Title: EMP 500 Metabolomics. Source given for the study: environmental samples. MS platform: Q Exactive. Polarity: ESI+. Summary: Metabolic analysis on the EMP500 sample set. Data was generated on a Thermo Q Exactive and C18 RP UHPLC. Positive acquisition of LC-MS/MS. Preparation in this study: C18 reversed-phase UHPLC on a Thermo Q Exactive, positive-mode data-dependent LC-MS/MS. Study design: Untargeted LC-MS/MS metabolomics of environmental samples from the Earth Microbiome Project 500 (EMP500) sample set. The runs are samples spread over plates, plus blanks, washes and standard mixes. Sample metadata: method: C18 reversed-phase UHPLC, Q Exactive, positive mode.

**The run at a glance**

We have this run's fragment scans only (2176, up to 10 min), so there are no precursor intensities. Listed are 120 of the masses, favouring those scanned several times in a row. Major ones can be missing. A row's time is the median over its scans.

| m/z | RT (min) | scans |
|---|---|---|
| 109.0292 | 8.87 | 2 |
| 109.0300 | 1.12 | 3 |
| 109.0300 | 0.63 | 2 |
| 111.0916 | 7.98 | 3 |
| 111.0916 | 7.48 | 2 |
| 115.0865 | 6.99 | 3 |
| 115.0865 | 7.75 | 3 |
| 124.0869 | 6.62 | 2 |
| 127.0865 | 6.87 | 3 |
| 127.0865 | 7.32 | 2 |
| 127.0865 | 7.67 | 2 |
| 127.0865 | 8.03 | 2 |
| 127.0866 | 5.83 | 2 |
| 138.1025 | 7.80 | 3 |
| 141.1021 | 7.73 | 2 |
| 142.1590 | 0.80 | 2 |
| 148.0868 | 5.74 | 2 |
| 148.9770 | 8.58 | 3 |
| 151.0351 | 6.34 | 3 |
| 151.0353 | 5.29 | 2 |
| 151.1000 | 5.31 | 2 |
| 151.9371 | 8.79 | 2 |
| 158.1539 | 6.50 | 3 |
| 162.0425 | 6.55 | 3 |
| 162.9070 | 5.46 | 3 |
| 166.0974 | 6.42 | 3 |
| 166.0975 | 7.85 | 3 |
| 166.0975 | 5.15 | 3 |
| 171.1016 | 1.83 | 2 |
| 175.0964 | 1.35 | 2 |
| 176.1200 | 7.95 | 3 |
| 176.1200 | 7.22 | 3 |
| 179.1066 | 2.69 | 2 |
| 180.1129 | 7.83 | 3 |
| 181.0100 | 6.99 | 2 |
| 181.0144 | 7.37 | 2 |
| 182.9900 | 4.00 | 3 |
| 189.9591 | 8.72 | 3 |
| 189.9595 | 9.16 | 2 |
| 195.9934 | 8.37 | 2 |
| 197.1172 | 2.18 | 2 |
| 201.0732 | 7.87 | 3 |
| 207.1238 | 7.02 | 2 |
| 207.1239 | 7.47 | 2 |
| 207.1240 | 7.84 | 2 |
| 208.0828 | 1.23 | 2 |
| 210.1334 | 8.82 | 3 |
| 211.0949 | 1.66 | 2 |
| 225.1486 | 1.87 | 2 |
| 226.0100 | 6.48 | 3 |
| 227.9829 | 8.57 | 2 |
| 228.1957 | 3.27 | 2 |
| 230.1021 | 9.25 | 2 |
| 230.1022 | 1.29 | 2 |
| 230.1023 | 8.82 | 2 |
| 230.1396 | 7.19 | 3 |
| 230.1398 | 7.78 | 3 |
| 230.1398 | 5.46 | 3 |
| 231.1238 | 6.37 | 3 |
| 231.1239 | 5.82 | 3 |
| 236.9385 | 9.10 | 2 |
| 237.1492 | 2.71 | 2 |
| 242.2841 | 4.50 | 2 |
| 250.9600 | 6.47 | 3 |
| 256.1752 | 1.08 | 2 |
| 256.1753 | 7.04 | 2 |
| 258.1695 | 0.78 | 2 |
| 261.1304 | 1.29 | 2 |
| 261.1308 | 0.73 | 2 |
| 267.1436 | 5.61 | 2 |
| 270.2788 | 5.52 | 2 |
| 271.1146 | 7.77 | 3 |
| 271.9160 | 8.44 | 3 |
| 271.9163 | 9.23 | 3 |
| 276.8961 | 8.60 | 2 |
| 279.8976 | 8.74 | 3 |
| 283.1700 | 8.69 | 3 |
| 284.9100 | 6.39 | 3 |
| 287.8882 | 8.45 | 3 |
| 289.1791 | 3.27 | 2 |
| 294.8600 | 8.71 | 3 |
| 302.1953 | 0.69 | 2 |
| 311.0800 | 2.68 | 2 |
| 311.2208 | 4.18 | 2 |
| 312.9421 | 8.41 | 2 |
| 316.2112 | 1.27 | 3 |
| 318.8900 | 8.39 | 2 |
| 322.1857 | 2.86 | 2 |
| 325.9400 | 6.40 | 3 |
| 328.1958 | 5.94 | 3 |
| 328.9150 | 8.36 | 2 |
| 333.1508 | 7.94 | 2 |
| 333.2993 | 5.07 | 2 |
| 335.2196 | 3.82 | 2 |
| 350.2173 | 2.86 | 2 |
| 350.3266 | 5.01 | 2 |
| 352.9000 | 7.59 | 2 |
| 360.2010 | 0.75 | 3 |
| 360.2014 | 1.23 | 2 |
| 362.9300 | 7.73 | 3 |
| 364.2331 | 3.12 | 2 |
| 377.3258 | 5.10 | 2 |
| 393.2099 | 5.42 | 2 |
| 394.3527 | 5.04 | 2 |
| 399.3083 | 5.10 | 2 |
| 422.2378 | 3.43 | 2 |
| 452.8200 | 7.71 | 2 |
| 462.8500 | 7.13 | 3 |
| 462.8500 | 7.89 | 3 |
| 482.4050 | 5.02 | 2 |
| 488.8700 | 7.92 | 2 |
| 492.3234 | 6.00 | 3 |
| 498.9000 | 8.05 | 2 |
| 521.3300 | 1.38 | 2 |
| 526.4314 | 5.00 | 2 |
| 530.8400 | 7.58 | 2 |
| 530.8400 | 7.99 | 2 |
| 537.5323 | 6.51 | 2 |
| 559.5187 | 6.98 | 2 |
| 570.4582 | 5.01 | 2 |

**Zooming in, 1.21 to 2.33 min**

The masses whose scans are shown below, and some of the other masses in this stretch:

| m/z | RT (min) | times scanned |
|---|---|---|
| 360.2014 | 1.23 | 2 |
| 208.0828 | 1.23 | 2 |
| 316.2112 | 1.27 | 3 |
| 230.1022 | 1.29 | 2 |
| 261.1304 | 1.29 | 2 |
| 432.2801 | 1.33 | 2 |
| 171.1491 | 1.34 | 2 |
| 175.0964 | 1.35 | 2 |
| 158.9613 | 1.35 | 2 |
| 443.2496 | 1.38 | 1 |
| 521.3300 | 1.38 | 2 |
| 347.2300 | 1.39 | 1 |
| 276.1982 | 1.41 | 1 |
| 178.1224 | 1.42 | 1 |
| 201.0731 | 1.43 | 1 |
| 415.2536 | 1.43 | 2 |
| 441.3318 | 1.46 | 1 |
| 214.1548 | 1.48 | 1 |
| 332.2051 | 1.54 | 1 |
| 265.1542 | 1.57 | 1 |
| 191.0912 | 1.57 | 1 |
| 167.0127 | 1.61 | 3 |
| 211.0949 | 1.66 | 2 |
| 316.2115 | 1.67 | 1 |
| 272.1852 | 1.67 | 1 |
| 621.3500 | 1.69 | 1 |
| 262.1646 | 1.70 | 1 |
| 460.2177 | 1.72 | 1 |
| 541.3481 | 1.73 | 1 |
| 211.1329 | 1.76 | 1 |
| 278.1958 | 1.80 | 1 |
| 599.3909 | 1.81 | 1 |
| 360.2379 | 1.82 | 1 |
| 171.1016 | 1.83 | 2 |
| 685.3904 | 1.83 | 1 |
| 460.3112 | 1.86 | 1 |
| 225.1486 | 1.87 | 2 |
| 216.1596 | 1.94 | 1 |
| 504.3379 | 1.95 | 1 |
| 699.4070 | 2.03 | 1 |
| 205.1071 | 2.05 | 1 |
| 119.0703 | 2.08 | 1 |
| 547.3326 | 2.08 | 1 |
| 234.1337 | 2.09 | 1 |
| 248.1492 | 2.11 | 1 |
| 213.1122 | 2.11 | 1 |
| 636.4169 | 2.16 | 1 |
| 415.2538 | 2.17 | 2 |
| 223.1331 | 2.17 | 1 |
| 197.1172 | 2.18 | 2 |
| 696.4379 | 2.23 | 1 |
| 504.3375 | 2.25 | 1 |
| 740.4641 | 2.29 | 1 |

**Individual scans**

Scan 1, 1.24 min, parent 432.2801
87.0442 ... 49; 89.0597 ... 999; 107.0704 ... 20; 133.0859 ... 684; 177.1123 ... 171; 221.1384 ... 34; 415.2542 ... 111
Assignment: [M+NH4]+ of C18H38O10, probably Nonaethylene glycol, OCCOCCOCCOCCOCCOCCOCCOCCOCCO. (p = 0.88). Class: Organooxygen compounds.
Peak formulas, by exact mass:
- 87.0442: C4H7O2+
- 89.0597: C4H9O2+ (piece *CCOCCO)
- 133.0859: C6H13O3+ (piece *CCOCCOCCO)
- 177.1123: C8H17O4+ (piece *CCOCCOCCOCCO)
- 415.2542: C18H39O10+
Chance of each structure for C18H38O10 [M+NH4]+:
- Nonaethylene glycol, OCCOCCOCCOCCOCCOCCOCCOCCOCCO, p=0.88
- none of these, p=0.12

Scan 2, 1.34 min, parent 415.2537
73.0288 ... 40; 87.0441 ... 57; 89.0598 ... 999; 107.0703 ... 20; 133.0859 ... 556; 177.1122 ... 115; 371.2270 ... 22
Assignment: Tentatively Nonaethylene glycol, OCCOCCOCCOCCOCCOCCOCCOCCOCCO (C18H38O10, [M+H]+). (p = 0.66). Class: Organooxygen compounds.
Peak formulas, by exact mass:
- 73.0288: C3H5O2+
- 87.0441: C4H7O2+
- 89.0598: C4H9O2+
- 133.0859: C6H13O3+
- 177.1122: C8H17O4+
Chance of each structure for C18H38O10 [M+H]+:
- Nonaethylene glycol, OCCOCCOCCOCCOCCOCCOCCOCCOCCO, p=0.66
- none of these, p=0.34

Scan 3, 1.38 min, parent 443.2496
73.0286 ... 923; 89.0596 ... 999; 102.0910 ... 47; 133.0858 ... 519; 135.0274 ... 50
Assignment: C19H39O11+; most likely C19H38O11 as [M+H]+. No structure assigned. (p = 0.76).
Peak formulas, by exact mass:
- 73.0286: C3H5O2+
- 89.0596: C4H9O2+
- 133.0858: C6H13O3+
Chance of each structure for C19H38O11 [M+H]+:
- O=COCCOCCOCCOCCOCCOCCOCCOCCOCCO (in silico), p=0.17
- O=C(O)CCOCCOCCOCCOCCOCCOCCOCCOCCO, p=0.05
- none of these, p=0.78

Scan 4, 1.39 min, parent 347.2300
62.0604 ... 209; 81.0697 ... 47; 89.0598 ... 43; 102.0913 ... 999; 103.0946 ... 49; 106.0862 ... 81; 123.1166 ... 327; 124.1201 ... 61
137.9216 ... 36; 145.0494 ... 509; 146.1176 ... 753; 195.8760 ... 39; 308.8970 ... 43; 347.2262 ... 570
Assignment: Best ion formula, uncertain: C15H31N4O5+. A better scan would help confirm this. (p = 0.73).
Peak formulas, by exact mass:
- 62.0604: C2H8NO+
- 81.0697: C6H9+
- 89.0598: C4H9O2+
- 102.0913: C5H12NO+
- 106.0862: C4H12NO2+
- 123.1166: C9H15+
- 145.0494: C6H9O4+
- 146.1176: C7H16NO2+
- 347.2262: C15H31N4O5+ (precursor)

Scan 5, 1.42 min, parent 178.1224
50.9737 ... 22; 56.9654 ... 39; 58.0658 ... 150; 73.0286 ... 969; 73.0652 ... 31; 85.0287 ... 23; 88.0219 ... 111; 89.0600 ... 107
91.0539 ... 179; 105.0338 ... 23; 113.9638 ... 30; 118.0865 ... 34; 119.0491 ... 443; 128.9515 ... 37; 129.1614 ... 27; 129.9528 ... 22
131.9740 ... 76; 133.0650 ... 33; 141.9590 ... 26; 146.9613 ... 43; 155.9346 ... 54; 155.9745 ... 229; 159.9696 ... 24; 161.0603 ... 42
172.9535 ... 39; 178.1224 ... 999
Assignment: Best ion formula, uncertain: C11H16NO+.

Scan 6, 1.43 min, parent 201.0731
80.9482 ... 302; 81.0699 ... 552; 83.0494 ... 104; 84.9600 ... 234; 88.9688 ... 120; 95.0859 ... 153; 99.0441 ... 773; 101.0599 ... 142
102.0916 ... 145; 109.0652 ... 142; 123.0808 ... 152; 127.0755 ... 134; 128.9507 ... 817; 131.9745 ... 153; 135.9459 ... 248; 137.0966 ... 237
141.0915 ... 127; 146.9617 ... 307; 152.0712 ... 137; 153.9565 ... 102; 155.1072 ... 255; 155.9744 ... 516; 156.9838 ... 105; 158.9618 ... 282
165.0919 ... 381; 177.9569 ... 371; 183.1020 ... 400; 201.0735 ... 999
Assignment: Likely inorganic or metal-containing ion. A better scan would help confirm this. (p = 0.78)

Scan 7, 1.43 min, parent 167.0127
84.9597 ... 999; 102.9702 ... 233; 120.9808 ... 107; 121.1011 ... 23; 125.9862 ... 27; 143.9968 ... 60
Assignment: Likely calcium adduct ion: CaC5H7N2O2+. (p = 0.89)

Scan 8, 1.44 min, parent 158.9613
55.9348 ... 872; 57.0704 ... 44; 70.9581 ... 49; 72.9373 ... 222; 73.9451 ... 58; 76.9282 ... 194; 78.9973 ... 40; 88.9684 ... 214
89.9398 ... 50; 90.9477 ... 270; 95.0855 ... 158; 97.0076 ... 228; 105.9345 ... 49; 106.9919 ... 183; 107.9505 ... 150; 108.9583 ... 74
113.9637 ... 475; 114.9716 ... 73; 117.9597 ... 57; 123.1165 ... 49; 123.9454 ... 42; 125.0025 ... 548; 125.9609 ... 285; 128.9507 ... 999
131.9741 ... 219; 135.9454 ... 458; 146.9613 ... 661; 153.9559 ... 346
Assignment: Likely inorganic or metal-containing ion. (p = 0.80)

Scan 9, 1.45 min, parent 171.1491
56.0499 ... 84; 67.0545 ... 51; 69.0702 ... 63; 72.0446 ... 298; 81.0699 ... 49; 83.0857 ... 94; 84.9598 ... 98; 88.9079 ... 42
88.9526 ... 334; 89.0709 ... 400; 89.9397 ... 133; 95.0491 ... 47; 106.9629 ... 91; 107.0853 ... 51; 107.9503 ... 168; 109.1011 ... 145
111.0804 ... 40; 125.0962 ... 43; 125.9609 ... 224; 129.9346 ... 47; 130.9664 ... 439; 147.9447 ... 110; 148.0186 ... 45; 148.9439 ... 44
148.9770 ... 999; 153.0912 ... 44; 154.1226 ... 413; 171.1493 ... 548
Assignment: Best ion formula, uncertain: C9H19N2O+. Some main peaks are unassigned, so the spectrum may be mixed.

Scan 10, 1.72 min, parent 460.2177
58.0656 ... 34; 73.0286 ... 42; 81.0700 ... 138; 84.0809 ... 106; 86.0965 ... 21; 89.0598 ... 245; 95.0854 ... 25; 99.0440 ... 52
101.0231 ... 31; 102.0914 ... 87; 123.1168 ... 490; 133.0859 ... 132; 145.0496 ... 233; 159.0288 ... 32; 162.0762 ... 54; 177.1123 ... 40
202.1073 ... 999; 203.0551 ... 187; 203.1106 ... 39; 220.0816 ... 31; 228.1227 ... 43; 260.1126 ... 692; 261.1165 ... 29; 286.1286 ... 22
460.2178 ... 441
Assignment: Best ion formula, uncertain: C21H34NO10+. (p = 0.58).
Peak formulas, by exact mass:
- 73.0286: C3H5O2+
- 81.0700: C6H9+
- 84.0809: C5H10N+
- 89.0598: C4H9O2+
- 99.0440: C5H7O2+
- 102.0914: C5H12NO+
- 123.1168: C9H15+
- 133.0859: C6H13O3+
- 145.0496: C6H9O4+
- 162.0762: C6H12NO4+
- 177.1123: C8H17O4+
- 202.1073: C9H16NO4+
- 203.0551: C8H11O6+
- 228.1227: C11H18NO4+
- 260.1126: C11H18NO6+
- 460.2178: C21H34NO10+ (precursor)

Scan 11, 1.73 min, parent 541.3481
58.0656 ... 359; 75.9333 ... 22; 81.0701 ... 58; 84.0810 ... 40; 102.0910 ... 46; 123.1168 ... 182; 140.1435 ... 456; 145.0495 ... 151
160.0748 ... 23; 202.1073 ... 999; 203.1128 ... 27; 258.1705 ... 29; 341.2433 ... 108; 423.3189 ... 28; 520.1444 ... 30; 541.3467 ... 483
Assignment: C28H49N2O8+; most likely C28H48N2O8 as [M+H]+. No structure assigned. (p = 0.90).
Peak formulas, by exact mass:
- 58.0656: C3H8N+
- 81.0701: C6H9+
- 84.0810: C5H10N+
- 102.0910: C5H12NO+
- 123.1168: C9H15+
- 140.1435: C9H18N+
- 145.0495: C6H9O4+
- 202.1073: C9H16NO4+
- 341.2433: C18H33N2O4+
- 541.3467: C28H49N2O8+ (precursor)
Chance of each structure for C28H48N2O8 [M+H]+:
- CC1(C)CC(OC(=O)CCC(=O)OCCOC(=O)CCC(=O)OC2CC(C)(C)NC(C)(C)C2)CC(C)(C)N1 (in silico), p=0.16
- none of these, p=0.84

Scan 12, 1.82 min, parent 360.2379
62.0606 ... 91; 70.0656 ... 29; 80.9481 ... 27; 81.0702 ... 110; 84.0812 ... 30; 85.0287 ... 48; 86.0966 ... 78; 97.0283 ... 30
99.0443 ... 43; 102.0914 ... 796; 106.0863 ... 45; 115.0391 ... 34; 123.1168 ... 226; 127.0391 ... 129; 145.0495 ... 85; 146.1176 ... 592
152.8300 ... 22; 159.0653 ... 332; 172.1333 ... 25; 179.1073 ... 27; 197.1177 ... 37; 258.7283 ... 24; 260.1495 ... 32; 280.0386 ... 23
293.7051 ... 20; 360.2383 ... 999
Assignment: C18H34NO6+; most likely C18H33NO6 as [M+H]+. No structure assigned. (p = 0.97).
Peak formulas, by exact mass:
- 62.0606: C2H8NO+
- 81.0702: C6H9+
- 85.0287: C4H5O2+
- 86.0966: C5H12N+
- 99.0443: C5H7O2+
- 102.0914: C5H12NO+
- 106.0863: C4H12NO2+
- 115.0391: C5H7O3+
- 123.1168: C9H15+
- 127.0391: C6H7O3+
- 145.0495: C6H9O4+
- 146.1176: C7H16NO2+
- 159.0653: C7H11O4+
- 197.1177: C11H17O3+
- 360.2383: C18H34NO6+ (precursor)
Chance of each structure for C18H33NO6 [M+H]+:
- COC(=O)CCC(=O)OC1CC(C)(C)N(OCC(C)(C)O)C(C)(C)C1, p=0.04
- CC(C)(O)CON1C(C)(C)CC(OC(=O)CCCC(=O)O)CC1(C)C, p=0.03
- CC1(C)CC(O)CC(C)(C)N1CCOCCOC(=O)CCCC(=O)O (in silico), p=0.03
- none of these, p=0.90

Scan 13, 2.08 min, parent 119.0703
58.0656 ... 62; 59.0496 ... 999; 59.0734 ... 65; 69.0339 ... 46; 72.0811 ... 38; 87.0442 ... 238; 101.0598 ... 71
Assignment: Ion formula C5H11O3+; adduct and structure open. (p = 1.00).
Peak formulas, by exact mass:
- 59.0496: C3H7O+
- 69.0339: C4H5O+
- 87.0442: C4H7O2+
- 101.0598: C5H9O2+

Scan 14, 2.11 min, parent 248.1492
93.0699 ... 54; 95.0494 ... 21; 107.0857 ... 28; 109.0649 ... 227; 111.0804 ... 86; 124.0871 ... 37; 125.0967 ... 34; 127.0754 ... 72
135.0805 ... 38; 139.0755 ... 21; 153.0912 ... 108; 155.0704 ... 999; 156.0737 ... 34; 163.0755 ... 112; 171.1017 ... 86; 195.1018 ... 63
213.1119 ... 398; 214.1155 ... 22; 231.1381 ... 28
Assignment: C11H22NO5+; most likely C11H18O5 as [M+NH4]+. No structure assigned. (p = 0.99).
Peak formulas, by exact mass:
- 93.0699: C7H9+
- 109.0649: C7H9O+
- 111.0804: C7H11O+
- 127.0754: C7H11O2+
- 153.0912: C9H13O2+
- 155.0704: C8H11O3+
- 163.0755: C10H11O2+
- 171.1017: C9H15O3+
- 195.1018: C11H15O3+
- 213.1119: C11H17O4+

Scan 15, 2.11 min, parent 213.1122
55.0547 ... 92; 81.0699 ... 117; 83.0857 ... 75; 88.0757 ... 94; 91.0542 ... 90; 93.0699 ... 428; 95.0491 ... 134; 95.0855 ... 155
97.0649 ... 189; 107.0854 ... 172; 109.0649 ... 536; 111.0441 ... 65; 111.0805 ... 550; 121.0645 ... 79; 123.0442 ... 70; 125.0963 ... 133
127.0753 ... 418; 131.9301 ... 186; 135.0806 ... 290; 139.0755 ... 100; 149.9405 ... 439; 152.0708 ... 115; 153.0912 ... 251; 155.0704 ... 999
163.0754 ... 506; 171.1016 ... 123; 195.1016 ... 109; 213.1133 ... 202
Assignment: Comes out with scan 14, and the two masses fit one molecule, C11H18O5, as [M+NH4]+ there and [M+H-H2O]+ here. The ion is then C11H17O4+.
Peak formulas, by exact mass:
- 55.0547: C4H7+
- 81.0699: C6H9+
- 83.0857: C6H11+
- 91.0542: C7H7+
- 93.0699: C7H9+
- 95.0491: C6H7O+
- 95.0855: C7H11+
- 97.0649: C6H9O+
- 107.0854: C8H11+
- 109.0649: C7H9O+
- 111.0441: C6H7O2+
- 111.0805: C7H11O+
- 121.0645: C8H9O+
- 123.0442: C7H7O2+
- 125.0963: C8H13O+
- 127.0753: C7H11O2+
- 135.0806: C9H11O+
- 139.0755: C8H11O2+
- 153.0912: C9H13O2+
- 155.0704: C8H11O3+
- 163.0754: C10H11O2+
- 171.1016: C9H15O3+
- 195.1016: C11H15O3+
- 213.1133: C11H17O4+ (precursor)

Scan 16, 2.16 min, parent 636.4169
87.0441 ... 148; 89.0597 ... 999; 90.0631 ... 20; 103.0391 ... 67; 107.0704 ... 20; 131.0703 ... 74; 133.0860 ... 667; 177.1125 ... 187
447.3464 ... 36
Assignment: C28H62NO14+; most likely C28H58O14 as [M+NH4]+. No structure assigned. (p = 0.94). Class: Organooxygen compounds.
Peak formulas, by exact mass:
- 87.0441: C4H7O2+
- 89.0597: C4H9O2+
- 103.0391: C4H7O3+
- 131.0703: C6H11O3+
- 133.0860: C6H13O3+
- 177.1125: C8H17O4+
Chance of each structure for C28H58O14 [M+NH4]+:
- CCOCCOCCOCCOCCOCCOCCOCCOCCOCCOCCOCCOCCOCCO, p=0.19
- OCCOCCOCCOCCOCCOCCOCCCCOCCOCCOCCOCCOCCOCCO (in silico), p=0.13
- none of these, p=0.68

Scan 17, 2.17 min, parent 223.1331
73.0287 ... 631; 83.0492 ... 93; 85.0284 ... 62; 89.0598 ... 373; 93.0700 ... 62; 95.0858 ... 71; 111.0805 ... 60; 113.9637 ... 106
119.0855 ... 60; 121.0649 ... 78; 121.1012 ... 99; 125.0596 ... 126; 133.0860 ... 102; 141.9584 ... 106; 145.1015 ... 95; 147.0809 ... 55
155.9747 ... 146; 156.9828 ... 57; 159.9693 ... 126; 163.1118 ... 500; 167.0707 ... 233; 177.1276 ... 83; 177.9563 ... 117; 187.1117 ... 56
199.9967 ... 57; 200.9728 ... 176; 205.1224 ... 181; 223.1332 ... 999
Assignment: Ion formula C13H19O3+; adduct and structure open. (p = 0.99).
Peak formulas, by exact mass:
- 73.0287: C3H5O2+
- 83.0492: C5H7O+
- 85.0284: C4H5O2+
- 93.0700: C7H9+
- 95.0858: C7H11+
- 111.0805: C7H11O+
- 119.0855: C9H11+
- 121.0649: C8H9O+
- 121.1012: C9H13+
- 125.0596: C7H9O2+
- 145.1015: C11H13+
- 147.0809: C10H11O+
- 163.1118: C11H15O+
- 167.0707: C9H11O3+
- 177.1276: C12H17O+
- 187.1117: C13H15O+
- 205.1224: C13H17O2+
- 223.1332: C13H19O3+ (precursor)

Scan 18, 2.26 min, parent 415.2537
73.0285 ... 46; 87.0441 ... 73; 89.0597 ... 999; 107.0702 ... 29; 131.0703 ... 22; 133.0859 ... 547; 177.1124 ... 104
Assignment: Tentative: Nonaethylene glycol (C18H38O10, [M+H]+), OCCOCCOCCOCCOCCOCCOCCOCCOCCO, or a close isomer. Class: Organic oxygen compounds > Organooxygen compounds.
Peak formulas, by exact mass:
- 87.0441: C4H7O2+
- 89.0597: C4H9O2+
- 107.0702: C4H11O3+
- 131.0703: C6H11O3+
- 133.0859: C6H13O3+
- 177.1124: C8H17O4+

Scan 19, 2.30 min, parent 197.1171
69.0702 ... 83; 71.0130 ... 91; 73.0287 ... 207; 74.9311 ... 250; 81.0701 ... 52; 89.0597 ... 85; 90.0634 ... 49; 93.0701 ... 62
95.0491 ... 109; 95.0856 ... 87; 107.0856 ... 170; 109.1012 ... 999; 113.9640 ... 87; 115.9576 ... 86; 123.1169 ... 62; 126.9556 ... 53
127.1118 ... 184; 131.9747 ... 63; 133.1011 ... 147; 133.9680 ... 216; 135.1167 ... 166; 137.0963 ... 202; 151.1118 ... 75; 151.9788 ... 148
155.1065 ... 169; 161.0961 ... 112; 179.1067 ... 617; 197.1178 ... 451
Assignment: Ion formula C11H17O3+; adduct and structure open. (p = 0.99).
Peak formulas, by exact mass:
- 69.0702: C5H9+
- 71.0130: C3H3O2+
- 73.0287: C3H5O2+
- 81.0701: C6H9+
- 93.0701: C7H9+
- 95.0491: C6H7O+
- 95.0856: C7H11+
- 107.0856: C8H11+
- 109.1012: C8H13+
- 123.1169: C9H15+
- 127.1118: C8H15O+
- 133.1011: C10H13+
- 135.1167: C10H15+
- 137.0963: C9H13O+
- 151.1118: C10H15O+
- 155.1065: C9H15O2+
- 161.0961: C11H13O+
- 179.1067: C11H15O2+
- 197.1178: C11H17O3+ (precursor)

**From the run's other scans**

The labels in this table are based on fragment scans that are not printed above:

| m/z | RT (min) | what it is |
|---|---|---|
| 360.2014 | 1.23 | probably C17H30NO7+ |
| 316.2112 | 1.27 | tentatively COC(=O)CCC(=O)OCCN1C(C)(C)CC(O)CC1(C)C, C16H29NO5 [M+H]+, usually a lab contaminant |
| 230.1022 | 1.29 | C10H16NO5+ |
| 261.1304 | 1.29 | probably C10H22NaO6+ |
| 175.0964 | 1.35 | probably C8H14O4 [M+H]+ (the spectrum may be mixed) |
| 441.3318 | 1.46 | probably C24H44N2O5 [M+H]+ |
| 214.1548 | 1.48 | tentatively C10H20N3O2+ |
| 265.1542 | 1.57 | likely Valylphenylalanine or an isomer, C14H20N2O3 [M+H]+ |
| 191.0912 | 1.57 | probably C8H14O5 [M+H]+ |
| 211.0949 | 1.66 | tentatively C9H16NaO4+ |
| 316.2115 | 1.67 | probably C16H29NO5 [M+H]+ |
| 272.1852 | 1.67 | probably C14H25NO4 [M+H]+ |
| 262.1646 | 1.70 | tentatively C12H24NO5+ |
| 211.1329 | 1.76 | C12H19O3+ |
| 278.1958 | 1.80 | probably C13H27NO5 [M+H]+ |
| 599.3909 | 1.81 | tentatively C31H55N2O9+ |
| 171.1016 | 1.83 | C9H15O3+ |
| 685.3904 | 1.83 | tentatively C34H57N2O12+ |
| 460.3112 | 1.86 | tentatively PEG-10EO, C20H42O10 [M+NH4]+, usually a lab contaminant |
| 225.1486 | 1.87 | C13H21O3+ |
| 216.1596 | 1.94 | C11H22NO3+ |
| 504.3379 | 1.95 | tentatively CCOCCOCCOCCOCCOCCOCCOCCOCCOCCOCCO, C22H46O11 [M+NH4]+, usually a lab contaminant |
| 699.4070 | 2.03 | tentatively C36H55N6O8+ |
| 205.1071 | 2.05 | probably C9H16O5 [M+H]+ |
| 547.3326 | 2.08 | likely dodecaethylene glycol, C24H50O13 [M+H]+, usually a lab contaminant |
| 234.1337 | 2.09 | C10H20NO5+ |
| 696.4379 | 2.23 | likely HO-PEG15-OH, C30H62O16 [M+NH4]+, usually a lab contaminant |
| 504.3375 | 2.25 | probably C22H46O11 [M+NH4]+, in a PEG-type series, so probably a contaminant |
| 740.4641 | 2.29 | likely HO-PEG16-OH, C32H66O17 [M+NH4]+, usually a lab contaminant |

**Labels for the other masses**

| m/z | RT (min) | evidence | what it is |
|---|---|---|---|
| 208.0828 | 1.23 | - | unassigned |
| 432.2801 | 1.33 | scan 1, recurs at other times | likely Nonaethylene glycol, C18H38O10 [M+NH4]+, usually a lab contaminant (perhaps background, or a peak's tail) |
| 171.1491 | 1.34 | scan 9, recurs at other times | tentatively C9H19N2O+ (the spectrum may be mixed) (perhaps background, or a peak's tail) |
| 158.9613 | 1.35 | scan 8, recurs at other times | probably an inorganic or metal-containing ion (perhaps background, or a peak's tail) |
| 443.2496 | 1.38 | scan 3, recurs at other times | probably C19H38O11 [M+H]+ (perhaps background, or a peak's tail) |
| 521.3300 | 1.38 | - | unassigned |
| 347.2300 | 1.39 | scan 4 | tentatively C15H31N4O5+ |
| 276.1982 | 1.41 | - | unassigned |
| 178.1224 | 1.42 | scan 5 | tentatively C11H16NO+ |
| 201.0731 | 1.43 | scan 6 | probably an inorganic or metal-containing ion |
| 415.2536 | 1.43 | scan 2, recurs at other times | tentatively Nonaethylene glycol, C18H38O10 [M+H]+, usually a lab contaminant (perhaps background, or a peak's tail) |
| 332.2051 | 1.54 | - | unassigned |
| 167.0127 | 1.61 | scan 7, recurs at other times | probably a calcium adduct ion (perhaps background, or a peak's tail) |
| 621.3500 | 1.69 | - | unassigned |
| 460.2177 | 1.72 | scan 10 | tentatively C21H34NO10+ |
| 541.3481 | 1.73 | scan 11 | probably C28H48N2O8 [M+H]+ |
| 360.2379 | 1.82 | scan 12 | probably C18H33NO6 [M+H]+ |
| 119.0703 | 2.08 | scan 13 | C5H11O3+ |
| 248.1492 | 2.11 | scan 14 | probably C11H18O5 [M+NH4]+ |
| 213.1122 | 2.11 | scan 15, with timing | probably [M+H-H2O]+ of the molecule that gives 248.1492 (C11H18O5) |
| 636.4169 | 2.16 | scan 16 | probably C28H58O14 [M+NH4]+, in a PEG-type series, so probably a contaminant |
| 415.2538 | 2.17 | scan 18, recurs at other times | tentatively Nonaethylene glycol or an isomer, C18H38O10 [M+H]+, usually a lab contaminant (perhaps background, or a peak's tail) |
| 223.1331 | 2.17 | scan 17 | C13H19O3+ |
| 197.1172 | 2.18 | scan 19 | C11H17O3+ |

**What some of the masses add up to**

- At 2.11 min, 2 masses probably come from one molecule, C11H18O5: 248.1492 [M+NH4]+ and 213.1122 [M+H-H2O]+.